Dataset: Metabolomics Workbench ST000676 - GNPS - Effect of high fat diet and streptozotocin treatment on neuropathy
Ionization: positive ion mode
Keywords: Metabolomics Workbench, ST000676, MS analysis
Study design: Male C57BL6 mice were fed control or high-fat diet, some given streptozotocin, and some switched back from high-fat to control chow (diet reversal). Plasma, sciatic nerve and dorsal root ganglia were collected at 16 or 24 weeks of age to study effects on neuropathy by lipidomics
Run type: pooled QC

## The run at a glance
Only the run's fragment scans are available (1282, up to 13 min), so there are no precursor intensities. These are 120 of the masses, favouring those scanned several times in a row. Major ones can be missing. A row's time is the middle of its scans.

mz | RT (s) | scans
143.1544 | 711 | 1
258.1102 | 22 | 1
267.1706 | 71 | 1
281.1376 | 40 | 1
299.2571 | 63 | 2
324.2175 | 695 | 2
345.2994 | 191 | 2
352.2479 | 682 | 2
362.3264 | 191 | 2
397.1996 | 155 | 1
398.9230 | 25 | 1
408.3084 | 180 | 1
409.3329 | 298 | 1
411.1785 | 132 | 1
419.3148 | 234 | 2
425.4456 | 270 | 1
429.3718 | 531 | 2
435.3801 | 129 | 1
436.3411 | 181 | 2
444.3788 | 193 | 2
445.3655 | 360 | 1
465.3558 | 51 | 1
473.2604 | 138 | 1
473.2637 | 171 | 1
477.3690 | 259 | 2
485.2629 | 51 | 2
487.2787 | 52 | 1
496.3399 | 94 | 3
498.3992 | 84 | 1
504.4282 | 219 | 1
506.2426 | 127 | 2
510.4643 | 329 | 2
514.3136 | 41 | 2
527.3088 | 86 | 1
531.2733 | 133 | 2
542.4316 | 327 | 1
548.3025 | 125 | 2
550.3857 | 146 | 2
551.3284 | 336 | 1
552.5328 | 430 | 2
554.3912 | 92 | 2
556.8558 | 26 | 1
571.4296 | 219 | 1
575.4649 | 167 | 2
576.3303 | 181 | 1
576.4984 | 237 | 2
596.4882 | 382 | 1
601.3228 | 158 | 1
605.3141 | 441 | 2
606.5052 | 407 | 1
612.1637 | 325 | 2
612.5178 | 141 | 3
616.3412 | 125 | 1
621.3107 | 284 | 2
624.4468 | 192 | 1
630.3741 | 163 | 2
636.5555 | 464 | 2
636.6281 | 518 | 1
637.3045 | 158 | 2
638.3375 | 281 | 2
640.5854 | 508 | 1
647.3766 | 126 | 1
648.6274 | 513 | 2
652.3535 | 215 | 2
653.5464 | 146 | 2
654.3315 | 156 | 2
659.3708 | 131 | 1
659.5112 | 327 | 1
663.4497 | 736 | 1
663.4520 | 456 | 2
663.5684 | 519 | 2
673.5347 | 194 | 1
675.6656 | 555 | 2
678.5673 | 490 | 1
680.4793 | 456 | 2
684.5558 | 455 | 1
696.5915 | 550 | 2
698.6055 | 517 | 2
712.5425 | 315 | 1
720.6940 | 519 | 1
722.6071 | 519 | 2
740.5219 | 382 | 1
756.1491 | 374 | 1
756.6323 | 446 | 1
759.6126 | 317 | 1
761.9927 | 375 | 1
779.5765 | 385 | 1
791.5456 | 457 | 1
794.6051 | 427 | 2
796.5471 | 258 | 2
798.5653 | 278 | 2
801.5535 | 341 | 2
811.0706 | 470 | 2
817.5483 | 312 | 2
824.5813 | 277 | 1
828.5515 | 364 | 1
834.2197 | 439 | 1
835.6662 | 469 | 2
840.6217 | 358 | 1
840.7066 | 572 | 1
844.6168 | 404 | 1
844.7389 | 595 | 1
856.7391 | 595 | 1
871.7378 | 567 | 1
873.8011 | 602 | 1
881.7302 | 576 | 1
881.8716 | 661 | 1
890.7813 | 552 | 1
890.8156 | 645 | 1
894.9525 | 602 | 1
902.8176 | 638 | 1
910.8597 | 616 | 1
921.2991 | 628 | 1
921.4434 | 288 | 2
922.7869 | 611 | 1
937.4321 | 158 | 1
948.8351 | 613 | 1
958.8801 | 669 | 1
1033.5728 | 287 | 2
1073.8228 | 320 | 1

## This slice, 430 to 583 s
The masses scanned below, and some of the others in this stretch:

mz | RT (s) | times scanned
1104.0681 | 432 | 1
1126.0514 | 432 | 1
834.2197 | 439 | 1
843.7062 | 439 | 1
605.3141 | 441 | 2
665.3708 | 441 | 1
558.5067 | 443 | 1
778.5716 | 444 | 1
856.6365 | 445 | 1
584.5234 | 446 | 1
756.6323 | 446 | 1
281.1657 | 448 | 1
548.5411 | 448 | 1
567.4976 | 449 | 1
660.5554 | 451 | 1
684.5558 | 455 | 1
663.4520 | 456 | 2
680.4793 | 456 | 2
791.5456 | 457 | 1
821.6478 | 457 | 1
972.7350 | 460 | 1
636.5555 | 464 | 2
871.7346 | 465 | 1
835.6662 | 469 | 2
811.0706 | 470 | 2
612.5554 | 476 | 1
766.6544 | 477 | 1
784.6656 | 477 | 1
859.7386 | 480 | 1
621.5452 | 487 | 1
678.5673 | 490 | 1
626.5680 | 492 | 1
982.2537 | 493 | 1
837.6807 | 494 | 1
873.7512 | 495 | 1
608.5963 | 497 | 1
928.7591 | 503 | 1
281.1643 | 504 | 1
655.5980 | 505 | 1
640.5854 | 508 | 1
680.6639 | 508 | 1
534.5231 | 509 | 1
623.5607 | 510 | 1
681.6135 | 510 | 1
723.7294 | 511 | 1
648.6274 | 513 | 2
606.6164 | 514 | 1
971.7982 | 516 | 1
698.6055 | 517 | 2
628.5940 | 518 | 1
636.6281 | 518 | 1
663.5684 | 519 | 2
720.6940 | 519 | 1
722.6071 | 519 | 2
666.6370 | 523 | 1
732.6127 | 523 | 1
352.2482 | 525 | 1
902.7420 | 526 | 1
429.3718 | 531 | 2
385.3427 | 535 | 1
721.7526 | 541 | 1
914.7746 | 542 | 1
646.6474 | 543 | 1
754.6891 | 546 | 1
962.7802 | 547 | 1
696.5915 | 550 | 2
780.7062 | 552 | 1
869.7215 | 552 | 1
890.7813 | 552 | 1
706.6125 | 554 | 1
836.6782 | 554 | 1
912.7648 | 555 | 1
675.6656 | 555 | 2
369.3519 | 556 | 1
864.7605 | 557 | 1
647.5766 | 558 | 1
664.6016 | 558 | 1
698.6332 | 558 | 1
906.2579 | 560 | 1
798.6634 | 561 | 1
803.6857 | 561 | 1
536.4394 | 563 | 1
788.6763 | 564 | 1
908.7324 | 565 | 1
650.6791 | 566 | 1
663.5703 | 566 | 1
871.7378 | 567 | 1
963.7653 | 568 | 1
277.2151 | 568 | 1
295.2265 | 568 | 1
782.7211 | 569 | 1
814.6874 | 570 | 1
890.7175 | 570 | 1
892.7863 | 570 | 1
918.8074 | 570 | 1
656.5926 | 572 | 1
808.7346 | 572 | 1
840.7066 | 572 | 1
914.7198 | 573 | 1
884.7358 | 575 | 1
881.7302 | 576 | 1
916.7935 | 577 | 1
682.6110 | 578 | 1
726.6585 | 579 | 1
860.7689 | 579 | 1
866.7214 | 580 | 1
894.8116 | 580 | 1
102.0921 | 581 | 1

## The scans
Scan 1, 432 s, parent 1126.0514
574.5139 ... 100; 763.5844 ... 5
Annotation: Tentative composition C70H138N2NaO6+. This ion alone may not settle the call.

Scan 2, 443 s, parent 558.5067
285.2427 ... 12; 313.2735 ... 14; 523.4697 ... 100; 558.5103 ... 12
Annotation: Tentative composition C33H68NO5+.
Peak formulas, by exact mass: 285.2427 C17H33O3+ | 313.2735 C19H37O3+ | 523.4697 C33H63O4+ (loss of H2O + NH3) | 558.5103 precursor

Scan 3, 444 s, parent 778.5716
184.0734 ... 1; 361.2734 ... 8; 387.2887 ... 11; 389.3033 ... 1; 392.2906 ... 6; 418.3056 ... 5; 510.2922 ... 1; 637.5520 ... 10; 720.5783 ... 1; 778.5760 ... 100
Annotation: Composition C45H81NO7P+; not identified further. Class: Glycerophospholipids.
Peak formulas, by exact mass: 184.0734 C5H15NO4P+ | 361.2734 C23H37O3+ | 387.2887 C25H39O3+ | 389.3033 C25H41O3+ | 392.2906 C20H43NO4P+ | 418.3056 C22H45NO4P+ | 778.5760 precursor

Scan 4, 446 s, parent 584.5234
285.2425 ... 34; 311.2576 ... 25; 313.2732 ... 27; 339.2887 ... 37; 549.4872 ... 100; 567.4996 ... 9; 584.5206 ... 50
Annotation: [M+NH4]+ of DG 32:1, C35H66O5 (rule-based lipid annotation).
Peak formulas, by exact mass: 285.2425 C17H33O3+ | 311.2576 C19H35O3+ | 313.2732 C19H37O3+ | 339.2887 C21H39O3+ | 549.4872 C35H65O4+ (loss of H2O + NH3) | 567.4996 C35H67O5+ (loss of NH3) | 584.5206 precursor

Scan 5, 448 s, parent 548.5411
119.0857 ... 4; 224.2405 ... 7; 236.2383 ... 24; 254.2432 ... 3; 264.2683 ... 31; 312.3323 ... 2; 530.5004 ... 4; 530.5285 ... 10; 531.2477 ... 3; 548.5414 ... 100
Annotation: Composition C36H70NO2+; not identified further. This ion alone may not settle the call.
Peak formulas, by exact mass: 119.0857 C9H11+ | 236.2383 C16H30N+ | 264.2683 C18H34N+ | 530.5285 C36H68NO+ (loss of H2O) | 548.5414 precursor

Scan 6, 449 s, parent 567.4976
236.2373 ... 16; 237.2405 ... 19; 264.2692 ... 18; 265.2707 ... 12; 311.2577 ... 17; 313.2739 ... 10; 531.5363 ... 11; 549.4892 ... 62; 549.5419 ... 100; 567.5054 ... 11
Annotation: Comes out with scan 4, and the two masses fit one molecule, C35H66O5, as [M+NH4]+ there and [M+H]+ here. That would make the ion C35H67O5+.

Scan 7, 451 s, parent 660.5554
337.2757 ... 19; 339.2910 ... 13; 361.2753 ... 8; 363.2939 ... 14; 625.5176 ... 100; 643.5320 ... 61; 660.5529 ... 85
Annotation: Ion C41H74NO5+, likely [M+NH4]+ of C41H70O5; structure open. Class: Glycerolipids.
Peak formulas, by exact mass: 339.2910 C21H39O3+ | 361.2753 C23H37O3+ | 363.2939 C26H37N+• | 625.5176 C41H69O4+ (loss of H2O + NH3) | 643.5320 C41H71O5+ (loss of NH3) | 660.5529 precursor

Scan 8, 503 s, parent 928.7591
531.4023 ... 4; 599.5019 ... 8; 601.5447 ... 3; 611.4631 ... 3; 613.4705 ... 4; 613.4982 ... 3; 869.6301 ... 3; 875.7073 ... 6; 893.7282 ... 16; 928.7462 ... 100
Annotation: Tentative composition C57H102NO8+. A better scan would help confirm this.
Peak formulas, by exact mass: 531.4023 C33H55O5+ | 599.5019 C39H67O4+ | 601.5447 C39H71NO3+• | 611.4631 C39H63O5+ | 875.7073 C57H95O6+ (loss of 2 H2O + NH3) | 893.7282 C57H97O7+ (loss of H2O + NH3)

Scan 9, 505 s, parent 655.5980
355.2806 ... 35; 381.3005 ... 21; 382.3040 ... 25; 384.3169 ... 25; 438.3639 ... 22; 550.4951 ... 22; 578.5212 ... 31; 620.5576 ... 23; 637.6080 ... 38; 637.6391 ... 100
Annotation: Tentative composition C39H79N2O5+.

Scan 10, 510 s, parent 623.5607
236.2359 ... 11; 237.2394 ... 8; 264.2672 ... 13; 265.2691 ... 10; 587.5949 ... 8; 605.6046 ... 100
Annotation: Composition C39H75O5+; not identified further. Some main peaks are unassigned, so the spectrum may be mixed.

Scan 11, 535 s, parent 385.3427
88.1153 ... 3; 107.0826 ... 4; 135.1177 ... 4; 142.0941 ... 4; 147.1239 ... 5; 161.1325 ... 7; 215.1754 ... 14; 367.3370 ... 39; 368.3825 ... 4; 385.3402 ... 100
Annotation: Low-mass fragments fit 161.1325 C12H17+, 147.1239 C5H15N4O+, 135.1177 C10H15+.

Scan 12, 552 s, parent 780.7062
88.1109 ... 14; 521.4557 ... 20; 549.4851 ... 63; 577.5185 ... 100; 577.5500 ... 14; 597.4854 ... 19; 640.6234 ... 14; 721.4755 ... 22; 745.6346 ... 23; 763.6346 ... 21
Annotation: Tentative composition C48H94NO6+.
Peak formulas, by exact mass: 521.4557 C33H61O4+ | 549.4851 C35H65O4+ | 577.5185 C37H69O4+ | 640.6234 C40H82NO4+

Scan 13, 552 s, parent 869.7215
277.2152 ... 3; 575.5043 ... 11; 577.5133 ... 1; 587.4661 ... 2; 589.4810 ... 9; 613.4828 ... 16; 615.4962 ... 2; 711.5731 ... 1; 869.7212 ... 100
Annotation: Tentative composition C55H97O7+.
Peak formulas, by exact mass: 277.2152 C18H29O2+ | 575.5043 C37H67O4+ | 587.4661 C37H63O5+ | 589.4810 C37H65O5+ | 613.4828 C39H65O5+ | 615.4962 C39H67O5+ | 869.7212 precursor

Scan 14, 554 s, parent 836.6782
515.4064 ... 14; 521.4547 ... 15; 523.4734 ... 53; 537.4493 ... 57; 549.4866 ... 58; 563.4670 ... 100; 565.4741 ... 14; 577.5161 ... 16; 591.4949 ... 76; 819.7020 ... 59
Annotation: Tentative composition C53H90NO6+.
Peak formulas, by exact mass: 515.4064 C33H55O4+ | 521.4547 C33H61O4+ | 523.4734 C33H63O4+ | 537.4493 C33H61O5+ | 549.4866 C35H65O4+ | 563.4670 C35H63O5+ | 577.5161 C37H69O4+ | 591.4949 C37H67O5+

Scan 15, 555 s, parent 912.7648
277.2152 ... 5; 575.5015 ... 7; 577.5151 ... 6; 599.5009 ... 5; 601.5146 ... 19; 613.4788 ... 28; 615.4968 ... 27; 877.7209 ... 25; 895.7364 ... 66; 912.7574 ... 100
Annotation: Losses from the precursor: NH3 to 895.7364. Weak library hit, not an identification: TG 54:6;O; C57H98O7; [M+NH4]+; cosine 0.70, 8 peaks. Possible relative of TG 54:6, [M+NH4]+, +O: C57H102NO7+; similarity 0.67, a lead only.

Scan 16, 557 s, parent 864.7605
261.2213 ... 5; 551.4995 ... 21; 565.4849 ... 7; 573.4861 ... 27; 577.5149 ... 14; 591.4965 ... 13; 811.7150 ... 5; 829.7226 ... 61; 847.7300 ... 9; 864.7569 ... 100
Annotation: Losses from the precursor: NH3 to 847.7300, H2O + NH3 to 829.7226.

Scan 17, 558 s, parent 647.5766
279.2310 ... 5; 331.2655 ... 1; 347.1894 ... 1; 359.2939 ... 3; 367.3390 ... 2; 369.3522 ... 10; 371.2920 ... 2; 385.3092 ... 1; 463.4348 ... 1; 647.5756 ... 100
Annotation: A weak lead: CE 18:3, C45H74O2, [M+H]+.
Peak formulas, by exact mass: 279.2310 C18H31O2+ | 359.2939 C24H39O2+ | 369.3522 C27H45+ | 371.2920 C25H39O2+ | 385.3092 C26H41O2+ | 647.5756 precursor

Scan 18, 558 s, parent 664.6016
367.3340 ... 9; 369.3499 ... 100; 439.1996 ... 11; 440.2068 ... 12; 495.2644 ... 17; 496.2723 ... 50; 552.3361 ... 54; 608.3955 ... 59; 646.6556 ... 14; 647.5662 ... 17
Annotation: Elutes with scan 17, and together they fit one molecule, C45H74O2, as [M+H]+ there and [M+NH4]+ here. Fragments are those of a cholesteryl ester. Mass fits CE 18:3, C45H74O2, as [M+NH4]+.
Peak formulas, by exact mass: 367.3340 C27H43+ | 369.3499 C27H45+

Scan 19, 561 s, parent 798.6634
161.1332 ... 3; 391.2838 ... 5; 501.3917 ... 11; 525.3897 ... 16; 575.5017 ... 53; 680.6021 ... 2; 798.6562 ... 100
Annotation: Tentative composition C50H88NO6+.
Peak formulas, by exact mass: 161.1332 C12H17+ | 391.2838 C24H39O4+ | 501.3917 C32H53O4+ | 575.5017 C37H67O4+ | 798.6562 precursor

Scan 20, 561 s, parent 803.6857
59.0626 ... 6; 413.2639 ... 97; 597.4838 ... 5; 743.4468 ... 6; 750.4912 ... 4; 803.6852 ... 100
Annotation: Composition C49H91N2O6+; not identified further. This ion alone may not settle the call.
Peak formulas, by exact mass: 413.2639 C21H37N2O6+ | 597.4838 C34H65N2O6+ | 803.6852 precursor

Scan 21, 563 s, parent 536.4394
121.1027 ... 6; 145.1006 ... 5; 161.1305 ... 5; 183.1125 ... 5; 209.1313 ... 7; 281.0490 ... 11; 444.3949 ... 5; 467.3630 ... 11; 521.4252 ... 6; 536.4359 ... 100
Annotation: Low-mass fragments fit 145.1006 C11H13+.

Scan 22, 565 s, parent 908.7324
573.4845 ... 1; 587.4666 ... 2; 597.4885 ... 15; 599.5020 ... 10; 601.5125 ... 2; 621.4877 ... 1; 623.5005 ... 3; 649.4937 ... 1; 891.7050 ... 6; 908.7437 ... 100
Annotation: Ion C57H98NO7+, likely [M+NH4]+ of C57H94O7; structure open.
Peak formulas, by exact mass: 573.4845 C37H65O4+ | 587.4666 C37H63O5+ | 597.4885 C39H65O4+ | 599.5020 C39H67O4+ | 621.4877 C41H65O4+ | 623.5005 C41H67O4+ | 891.7050 C57H95O7+ (loss of NH3) | 908.7437 precursor

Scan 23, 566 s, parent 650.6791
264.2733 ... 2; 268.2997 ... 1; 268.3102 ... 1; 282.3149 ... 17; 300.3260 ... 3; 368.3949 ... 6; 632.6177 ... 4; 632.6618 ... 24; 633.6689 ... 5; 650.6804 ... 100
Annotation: Ion C43H88NO2+, likely [M+H]+ of C43H87NO2; structure open.

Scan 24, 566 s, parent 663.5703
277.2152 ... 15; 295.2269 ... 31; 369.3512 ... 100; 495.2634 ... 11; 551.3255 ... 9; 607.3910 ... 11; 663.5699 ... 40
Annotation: Ion C45H75O3+, likely [M+H]+ of C45H74O3; structure open.
Peak formulas, by exact mass: 277.2152 C18H29O2+ | 295.2269 C18H31O3+ | 369.3512 C27H45+ | 663.5699 precursor
Candidates for C45H74O3 [M+H]+, with the chance of each: CCCCCc1oc(CCCCCCC(=O)OC2CCC3(C)C(=CCC4C3CCC3(C)C(C(C)CCCC(C)C)CCC43)C2)c(C)c1C: 0.14 | other: 0.86

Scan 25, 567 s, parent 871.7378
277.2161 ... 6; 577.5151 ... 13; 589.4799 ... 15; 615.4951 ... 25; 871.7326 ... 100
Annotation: Tentative composition C55H99O7+.
Peak formulas, by exact mass: 277.2161 C18H29O2+ | 577.5151 C37H69O4+ | 589.4799 C37H65O5+ | 615.4951 C39H67O5+ | 871.7326 precursor

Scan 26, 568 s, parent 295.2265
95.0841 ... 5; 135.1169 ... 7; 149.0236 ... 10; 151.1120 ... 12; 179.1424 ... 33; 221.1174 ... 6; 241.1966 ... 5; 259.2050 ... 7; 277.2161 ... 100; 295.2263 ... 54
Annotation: Ion C18H31O3+, likely [M+H]+ of C18H30O3; structure open.
Peak formulas, by exact mass: 135.1169 C10H15+ | 151.1120 C10H15O+ | 179.1424 C12H19O+ | 259.2050 C18H27O+ (loss of 2 H2O) | 277.2161 C18H29O2+ (loss of H2O) | 295.2263 precursor

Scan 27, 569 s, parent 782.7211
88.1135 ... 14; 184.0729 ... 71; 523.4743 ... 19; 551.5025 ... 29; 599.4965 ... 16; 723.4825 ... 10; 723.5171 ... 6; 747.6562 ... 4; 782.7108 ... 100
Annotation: The ion is best explained as C48H96NO6+.
Peak formulas, by exact mass: 523.4743 C33H63O4+ | 551.5025 C35H67O4+

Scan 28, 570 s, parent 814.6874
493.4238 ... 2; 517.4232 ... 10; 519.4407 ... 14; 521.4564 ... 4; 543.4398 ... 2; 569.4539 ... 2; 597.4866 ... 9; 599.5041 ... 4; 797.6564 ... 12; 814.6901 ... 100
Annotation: Composition C51H92NO6+; not identified further.
Peak formulas, by exact mass: 493.4238 C31H57O4+ | 517.4232 C33H57O4+ | 519.4407 C33H59O4+ | 521.4564 C33H61O4+ | 543.4398 C35H59O4+ | 569.4539 C37H61O4+ | 597.4866 C39H65O4+ | 599.5041 C39H67O4+ | 814.6901 precursor

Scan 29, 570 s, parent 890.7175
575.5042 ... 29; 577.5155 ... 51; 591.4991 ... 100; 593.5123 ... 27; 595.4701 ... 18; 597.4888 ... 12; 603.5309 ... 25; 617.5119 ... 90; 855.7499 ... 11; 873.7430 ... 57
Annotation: Tentative composition C57H96NO6+.
Peak formulas, by exact mass: 575.5042 C37H67O4+ | 577.5155 C37H69O4+ | 591.4991 C37H67O5+ | 593.5123 C37H69O5+ | 595.4701 C39H63O4+ | 597.4888 C39H65O4+ | 603.5309 C39H71O4+ | 617.5119 C39H69O5+

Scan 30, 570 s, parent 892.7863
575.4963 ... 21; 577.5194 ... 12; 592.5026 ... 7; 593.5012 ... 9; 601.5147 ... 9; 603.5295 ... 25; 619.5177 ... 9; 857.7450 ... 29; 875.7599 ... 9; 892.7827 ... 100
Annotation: Losses from the precursor: NH3 to 875.7599, H2O + NH3 to 857.7450.

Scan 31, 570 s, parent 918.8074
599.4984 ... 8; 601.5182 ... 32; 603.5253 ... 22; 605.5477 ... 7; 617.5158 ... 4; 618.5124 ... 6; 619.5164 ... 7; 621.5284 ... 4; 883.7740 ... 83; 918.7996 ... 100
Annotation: Losses from the precursor: H2O + NH3 to 883.7740. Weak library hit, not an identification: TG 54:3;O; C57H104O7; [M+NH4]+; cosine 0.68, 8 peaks. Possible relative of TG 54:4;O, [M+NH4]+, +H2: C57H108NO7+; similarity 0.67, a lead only.

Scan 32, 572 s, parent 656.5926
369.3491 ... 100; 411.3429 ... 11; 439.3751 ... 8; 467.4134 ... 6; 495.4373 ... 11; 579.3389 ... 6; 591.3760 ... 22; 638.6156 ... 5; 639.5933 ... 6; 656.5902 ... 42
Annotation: Ranked ion formulas (unconfirmed): C38H78N3O5+, score 0.45.

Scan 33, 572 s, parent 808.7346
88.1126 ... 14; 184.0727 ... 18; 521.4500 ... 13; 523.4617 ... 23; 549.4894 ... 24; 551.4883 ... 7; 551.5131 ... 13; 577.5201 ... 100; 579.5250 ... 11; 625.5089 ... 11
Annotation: Composition C50H98NO6+; not identified further.
Peak formulas, by exact mass: 549.4894 C35H65O4+ | 577.5201 C37H69O4+

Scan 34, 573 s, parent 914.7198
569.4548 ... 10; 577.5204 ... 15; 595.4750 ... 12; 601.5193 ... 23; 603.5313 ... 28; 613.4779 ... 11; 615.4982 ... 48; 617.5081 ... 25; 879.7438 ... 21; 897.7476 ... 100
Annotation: Tentative composition C59H96NO6+.

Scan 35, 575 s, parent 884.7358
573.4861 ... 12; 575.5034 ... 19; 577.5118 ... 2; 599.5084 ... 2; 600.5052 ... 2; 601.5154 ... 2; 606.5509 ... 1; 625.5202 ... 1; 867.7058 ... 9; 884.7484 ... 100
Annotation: Tentative composition C55H98NO7+.
Peak formulas, by exact mass: 573.4861 C37H65O4+ | 575.5034 C37H67O4+ | 601.5154 C39H69O4+ | 625.5202 C41H69O4+ | 867.7058 C55H95O7+ (loss of NH3)

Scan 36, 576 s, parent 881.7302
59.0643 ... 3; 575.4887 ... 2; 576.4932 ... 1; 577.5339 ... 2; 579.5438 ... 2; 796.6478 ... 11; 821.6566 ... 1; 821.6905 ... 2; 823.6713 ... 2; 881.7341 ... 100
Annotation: Tentative composition C55H97N2O6+. This ion alone may not settle the call.
Peak formulas, by exact mass: 575.4887 C36H65NO4+• | 576.4932 C40H64O2+• | 577.5339 C41H69O+ | 579.5438 C36H71N2O3+ | 821.6566 C52H87NO6+• | 821.6905 C53H91NO5+• | 823.6713 C52H89NO6+• | 881.7341 precursor

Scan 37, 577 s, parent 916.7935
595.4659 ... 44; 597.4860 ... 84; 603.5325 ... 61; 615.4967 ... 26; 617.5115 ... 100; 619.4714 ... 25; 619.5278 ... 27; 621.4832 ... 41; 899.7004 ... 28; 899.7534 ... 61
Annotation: Ion C57H106NO7+, likely [M+NH4]+ of C57H102O7; structure open.

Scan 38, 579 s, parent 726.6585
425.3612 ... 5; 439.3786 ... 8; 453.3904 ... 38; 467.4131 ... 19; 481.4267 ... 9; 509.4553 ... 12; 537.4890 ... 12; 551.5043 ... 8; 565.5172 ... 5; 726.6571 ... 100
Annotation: [M+NH4]+ of TG 41:0, C44H84O6 (rule-based lipid annotation).
Peak formulas, by exact mass: 425.3612 C26H49O4+ | 439.3786 C27H51O4+ | 481.4267 C30H57O4+ | 509.4553 C32H61O4+ | 537.4890 C34H65O4+ | 551.5043 C35H67O4+ | 565.5172 C36H69O4+ | 726.6571 precursor

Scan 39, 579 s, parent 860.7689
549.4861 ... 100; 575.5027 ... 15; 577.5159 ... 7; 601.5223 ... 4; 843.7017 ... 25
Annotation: Ion C54H102NO6+, likely [M+NH4]+ of C54H98O6; structure open.
Peak formulas, by exact mass: 549.4861 C35H65O4+ | 575.5027 C37H67O4+ | 577.5159 C37H69O4+ | 601.5223 C39H69O4+

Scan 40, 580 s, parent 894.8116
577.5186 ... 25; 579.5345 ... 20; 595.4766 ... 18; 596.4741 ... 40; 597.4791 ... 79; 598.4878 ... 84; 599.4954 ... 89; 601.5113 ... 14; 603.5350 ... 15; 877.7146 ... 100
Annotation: Composition C55H108NO7+; not identified further. A better scan would help confirm this.

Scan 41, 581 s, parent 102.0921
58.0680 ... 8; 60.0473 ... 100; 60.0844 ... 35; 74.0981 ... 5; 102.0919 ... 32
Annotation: Tentative composition C5H12NO+.

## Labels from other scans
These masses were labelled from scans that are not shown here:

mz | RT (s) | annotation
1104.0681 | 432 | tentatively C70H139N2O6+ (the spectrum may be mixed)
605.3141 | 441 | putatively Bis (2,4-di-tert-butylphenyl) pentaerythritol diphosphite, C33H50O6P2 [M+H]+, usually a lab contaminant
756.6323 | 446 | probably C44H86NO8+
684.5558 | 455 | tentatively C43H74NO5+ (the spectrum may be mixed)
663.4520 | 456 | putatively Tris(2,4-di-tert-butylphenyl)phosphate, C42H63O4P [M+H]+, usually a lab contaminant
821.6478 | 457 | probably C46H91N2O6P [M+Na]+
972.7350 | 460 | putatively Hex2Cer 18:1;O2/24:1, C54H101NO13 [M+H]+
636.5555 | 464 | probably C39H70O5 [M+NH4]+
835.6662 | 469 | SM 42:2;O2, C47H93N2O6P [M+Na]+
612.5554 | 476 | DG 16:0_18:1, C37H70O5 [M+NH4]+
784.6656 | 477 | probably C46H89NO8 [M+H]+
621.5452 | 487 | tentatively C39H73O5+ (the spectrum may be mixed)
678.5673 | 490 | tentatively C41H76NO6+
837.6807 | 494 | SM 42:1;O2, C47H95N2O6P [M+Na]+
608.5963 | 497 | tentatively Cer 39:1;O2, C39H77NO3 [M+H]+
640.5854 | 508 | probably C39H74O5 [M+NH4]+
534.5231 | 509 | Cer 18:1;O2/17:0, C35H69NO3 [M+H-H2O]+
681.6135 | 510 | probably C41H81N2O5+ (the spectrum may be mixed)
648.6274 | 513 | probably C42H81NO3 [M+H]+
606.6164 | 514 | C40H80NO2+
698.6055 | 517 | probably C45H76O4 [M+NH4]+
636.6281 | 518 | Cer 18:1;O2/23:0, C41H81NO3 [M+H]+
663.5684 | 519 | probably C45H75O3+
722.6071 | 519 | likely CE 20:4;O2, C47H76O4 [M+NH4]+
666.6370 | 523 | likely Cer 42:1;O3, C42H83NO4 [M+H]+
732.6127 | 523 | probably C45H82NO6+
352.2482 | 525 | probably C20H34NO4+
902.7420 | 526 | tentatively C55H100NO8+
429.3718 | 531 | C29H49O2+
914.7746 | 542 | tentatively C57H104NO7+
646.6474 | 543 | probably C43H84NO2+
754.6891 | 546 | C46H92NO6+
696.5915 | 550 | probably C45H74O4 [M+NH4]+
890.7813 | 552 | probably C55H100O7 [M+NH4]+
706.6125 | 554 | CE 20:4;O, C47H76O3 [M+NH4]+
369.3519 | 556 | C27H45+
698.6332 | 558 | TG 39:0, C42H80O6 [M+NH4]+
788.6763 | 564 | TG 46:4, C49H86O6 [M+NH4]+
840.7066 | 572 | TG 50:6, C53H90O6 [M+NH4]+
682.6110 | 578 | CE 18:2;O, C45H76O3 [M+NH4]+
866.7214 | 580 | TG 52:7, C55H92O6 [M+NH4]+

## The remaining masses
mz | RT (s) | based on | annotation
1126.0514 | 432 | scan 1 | tentatively C70H138N2NaO6+
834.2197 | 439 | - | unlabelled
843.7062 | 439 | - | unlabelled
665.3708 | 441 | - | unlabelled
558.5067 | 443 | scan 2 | tentatively C33H68NO5+
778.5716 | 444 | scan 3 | C45H81NO7P+
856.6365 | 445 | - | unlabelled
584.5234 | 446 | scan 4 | DG 32:1, C35H66O5 [M+NH4]+
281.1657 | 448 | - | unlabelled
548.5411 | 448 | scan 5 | probably C36H70NO2+
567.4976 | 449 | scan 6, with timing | probably [M+H]+ of the molecule that gives 584.5234 (DG 32:1)
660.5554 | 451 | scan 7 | probably C41H70O5 [M+NH4]+
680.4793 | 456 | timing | probably [M+NH4]+ of the molecule that gives 663.4520 (putatively Tris(2,4-di-tert-butylphenyl)phosphate), usually a lab contaminant
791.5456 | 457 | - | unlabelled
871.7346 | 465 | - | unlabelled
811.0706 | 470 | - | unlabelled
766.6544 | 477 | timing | probably [M+H-H2O]+ of the molecule that gives 784.6656 (C46H89NO8)
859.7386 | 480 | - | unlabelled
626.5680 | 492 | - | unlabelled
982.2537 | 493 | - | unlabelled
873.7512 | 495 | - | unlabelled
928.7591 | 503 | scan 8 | tentatively C57H102NO8+
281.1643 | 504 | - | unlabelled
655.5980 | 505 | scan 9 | tentatively C39H79N2O5+
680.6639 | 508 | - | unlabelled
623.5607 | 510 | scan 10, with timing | probably [M+H]+ of the molecule that gives 640.5854 (C39H74O5)
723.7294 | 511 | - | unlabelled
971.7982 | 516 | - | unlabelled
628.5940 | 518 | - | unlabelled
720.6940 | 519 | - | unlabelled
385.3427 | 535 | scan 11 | unlabelled
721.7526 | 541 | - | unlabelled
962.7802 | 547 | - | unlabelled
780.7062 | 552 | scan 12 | tentatively C48H94NO6+
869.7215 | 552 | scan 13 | tentatively C55H97O7+
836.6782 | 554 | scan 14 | tentatively C53H90NO6+
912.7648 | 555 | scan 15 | unlabelled
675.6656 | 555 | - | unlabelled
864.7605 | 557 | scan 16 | unlabelled
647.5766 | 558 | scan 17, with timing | probably [M+H]+ of the molecule that gives 664.6016 (CE 18:3)
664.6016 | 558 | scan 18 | CE 18:3, C45H74O2 [M+NH4]+
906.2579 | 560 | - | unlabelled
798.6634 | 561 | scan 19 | tentatively C50H88NO6+
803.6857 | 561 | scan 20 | probably C49H91N2O6+
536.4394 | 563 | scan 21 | unlabelled
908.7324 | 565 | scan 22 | probably C57H94O7 [M+NH4]+
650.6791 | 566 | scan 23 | probably C43H87NO2 [M+H]+
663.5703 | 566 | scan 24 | probably C45H74O3 [M+H]+
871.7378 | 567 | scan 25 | tentatively C55H99O7+
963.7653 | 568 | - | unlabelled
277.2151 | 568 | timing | probably [M+H-H2O]+ of the molecule that gives 295.2265 (C18H30O3)
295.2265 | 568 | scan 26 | probably C18H30O3 [M+H]+
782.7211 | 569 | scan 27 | C48H96NO6+
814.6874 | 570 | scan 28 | C51H92NO6+
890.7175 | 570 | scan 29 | tentatively C57H96NO6+
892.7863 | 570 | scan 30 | unlabelled
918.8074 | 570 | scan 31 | unlabelled
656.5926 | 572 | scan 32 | unlabelled
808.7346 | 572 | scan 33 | C50H98NO6+
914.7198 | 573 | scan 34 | tentatively C59H96NO6+
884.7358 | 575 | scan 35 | tentatively C55H98NO7+
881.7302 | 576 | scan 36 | tentatively C55H97N2O6+
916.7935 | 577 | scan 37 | probably C57H102O7 [M+NH4]+
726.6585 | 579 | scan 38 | TG 41:0, C44H84O6 [M+NH4]+
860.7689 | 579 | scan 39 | probably C54H98O6 [M+NH4]+
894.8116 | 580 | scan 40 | probably C55H108NO7+
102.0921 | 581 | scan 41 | tentatively C5H12NO+

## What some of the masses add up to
- At 446 s, 2 masses probably come from one molecule, DG 32:1 (C35H66O5): 584.5234 [M+NH4]+ and 567.4976 [M+H]+.
- At 456 s, 2 masses probably come from one molecule, putatively Tris(2,4-di-tert-butylphenyl)phosphate (C42H63O4P), usually a lab contaminant: 663.4520 [M+H]+ and 680.4793 [M+NH4]+.
- At 477 s, 2 masses probably come from one molecule, C46H89NO8: 784.6656 [M+H]+ and 766.6544 [M+H-H2O]+.
- At 508 s, 2 masses probably come from one molecule, C39H74O5: 640.5854 [M+NH4]+ and 623.5607 [M+H]+.
- At 558 s, 2 masses probably come from one molecule, CE 18:3 (C45H74O2): 664.6016 [M+NH4]+ and 647.5766 [M+H]+.
- At 568 s, 2 masses probably come from one molecule, C18H30O3: 295.2265 [M+H]+ and 277.2151 [M+H-H2O]+.